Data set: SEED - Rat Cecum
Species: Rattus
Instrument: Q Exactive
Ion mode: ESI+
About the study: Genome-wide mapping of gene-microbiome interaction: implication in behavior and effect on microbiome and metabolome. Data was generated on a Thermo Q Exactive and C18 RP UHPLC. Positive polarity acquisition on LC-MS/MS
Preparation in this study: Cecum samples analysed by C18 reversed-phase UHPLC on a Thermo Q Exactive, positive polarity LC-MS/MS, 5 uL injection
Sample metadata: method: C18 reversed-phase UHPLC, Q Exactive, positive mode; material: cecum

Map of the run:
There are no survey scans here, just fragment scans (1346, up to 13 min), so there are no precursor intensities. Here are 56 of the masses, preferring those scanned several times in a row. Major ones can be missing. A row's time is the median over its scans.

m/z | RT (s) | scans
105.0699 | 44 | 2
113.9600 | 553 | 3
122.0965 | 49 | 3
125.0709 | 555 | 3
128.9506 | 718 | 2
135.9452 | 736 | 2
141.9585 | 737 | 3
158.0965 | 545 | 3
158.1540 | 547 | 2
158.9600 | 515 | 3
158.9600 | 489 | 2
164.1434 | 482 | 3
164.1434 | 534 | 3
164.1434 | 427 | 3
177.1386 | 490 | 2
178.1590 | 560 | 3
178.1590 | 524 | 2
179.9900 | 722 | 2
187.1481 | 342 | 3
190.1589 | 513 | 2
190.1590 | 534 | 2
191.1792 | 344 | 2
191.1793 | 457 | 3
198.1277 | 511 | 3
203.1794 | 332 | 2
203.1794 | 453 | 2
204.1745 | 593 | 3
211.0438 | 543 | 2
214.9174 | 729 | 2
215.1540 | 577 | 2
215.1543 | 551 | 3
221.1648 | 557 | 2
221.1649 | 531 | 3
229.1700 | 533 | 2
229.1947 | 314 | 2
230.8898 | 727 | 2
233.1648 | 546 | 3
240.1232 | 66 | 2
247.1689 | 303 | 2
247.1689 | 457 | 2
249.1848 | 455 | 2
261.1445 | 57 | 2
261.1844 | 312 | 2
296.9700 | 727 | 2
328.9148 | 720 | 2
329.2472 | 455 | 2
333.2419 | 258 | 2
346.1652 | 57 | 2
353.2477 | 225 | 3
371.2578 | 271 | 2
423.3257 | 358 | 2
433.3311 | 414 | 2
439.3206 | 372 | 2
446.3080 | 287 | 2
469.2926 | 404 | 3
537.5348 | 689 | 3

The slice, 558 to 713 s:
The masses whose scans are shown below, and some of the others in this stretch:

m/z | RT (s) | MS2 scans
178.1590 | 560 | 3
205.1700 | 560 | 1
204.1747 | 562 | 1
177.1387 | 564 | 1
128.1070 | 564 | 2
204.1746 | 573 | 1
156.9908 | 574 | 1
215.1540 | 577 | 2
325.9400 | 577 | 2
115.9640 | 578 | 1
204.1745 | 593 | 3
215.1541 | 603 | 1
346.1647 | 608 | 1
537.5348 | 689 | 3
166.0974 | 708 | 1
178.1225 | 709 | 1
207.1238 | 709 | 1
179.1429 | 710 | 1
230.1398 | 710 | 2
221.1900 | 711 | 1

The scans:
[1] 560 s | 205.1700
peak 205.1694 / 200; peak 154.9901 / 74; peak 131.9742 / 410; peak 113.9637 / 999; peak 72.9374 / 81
Composition C13H21N2+; not identified further. This scan alone may not settle the call. Much of the strong signal is not assigned to this ion.

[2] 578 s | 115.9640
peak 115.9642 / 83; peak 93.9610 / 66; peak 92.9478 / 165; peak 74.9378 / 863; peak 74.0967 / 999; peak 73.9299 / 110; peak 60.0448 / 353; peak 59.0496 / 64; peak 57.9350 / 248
Likely inorganic or metal-containing ion. This scan alone may not settle the call. Confidence 0.78.

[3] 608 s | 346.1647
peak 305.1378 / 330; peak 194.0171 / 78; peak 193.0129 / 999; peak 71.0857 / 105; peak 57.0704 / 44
Formula candidates: C19H24NO5+ 0.85. If C19H24NO5+: fragment formulas: 305.1378 C17H21O5+, 193.0129 C9H5O5+, 71.0857 C5H11+, 57.0704 C4H9+. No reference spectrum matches.

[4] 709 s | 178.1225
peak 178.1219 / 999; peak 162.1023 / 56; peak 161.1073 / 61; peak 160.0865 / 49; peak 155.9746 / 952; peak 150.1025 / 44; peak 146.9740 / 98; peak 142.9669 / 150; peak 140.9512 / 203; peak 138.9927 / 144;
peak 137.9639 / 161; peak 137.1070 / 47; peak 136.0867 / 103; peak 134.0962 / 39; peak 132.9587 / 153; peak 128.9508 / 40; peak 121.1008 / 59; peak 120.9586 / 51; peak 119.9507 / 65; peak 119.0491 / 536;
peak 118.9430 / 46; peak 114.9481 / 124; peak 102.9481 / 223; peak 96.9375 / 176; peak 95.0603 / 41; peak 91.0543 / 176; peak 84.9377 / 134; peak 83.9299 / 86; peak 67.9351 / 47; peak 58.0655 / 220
Composition C11H16NO+; not identified further. This scan alone may not settle the call.

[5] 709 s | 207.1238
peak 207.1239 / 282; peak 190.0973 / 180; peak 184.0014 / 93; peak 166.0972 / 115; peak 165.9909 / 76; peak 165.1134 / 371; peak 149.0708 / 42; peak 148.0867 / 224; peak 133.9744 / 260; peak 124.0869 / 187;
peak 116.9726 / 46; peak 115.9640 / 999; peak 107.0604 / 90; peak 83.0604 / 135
Composition C10H15N4O+; not identified further. This scan alone may not settle the call.

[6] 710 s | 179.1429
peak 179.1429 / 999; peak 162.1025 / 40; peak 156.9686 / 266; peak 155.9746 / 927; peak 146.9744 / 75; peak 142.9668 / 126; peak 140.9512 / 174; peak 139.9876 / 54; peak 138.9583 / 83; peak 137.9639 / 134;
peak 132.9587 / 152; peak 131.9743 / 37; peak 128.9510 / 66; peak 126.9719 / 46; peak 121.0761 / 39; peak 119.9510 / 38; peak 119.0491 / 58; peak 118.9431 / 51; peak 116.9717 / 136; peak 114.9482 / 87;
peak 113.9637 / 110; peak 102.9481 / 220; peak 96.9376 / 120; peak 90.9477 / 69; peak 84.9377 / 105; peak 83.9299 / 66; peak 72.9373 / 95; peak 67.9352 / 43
Likely inorganic or metal-containing ion. This scan alone may not settle the call. Confidence 0.78.

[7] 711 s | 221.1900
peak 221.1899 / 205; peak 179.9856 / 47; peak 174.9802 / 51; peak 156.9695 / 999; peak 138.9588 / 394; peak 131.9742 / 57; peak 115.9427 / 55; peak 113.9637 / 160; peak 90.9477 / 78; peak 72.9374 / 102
Likely inorganic or metal-containing ion. Confidence 0.80.

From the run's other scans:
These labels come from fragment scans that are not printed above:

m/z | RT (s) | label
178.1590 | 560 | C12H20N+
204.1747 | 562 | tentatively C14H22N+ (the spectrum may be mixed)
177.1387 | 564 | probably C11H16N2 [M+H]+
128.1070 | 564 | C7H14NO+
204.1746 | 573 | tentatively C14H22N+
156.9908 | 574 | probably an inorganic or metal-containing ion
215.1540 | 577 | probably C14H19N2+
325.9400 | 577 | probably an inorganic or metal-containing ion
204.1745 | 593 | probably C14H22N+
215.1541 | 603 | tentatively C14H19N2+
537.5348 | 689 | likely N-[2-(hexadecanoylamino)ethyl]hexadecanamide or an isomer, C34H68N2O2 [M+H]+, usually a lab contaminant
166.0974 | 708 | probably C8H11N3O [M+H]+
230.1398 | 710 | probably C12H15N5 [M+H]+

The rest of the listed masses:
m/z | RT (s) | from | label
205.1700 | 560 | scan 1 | probably C13H21N2+ (the spectrum may be mixed)
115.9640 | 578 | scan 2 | probably an inorganic or metal-containing ion
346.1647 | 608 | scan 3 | not assigned
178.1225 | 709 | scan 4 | probably C11H16NO+
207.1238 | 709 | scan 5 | probably C10H15N4O+
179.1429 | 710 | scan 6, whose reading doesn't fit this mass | not assigned
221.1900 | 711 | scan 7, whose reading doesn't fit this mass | not assigned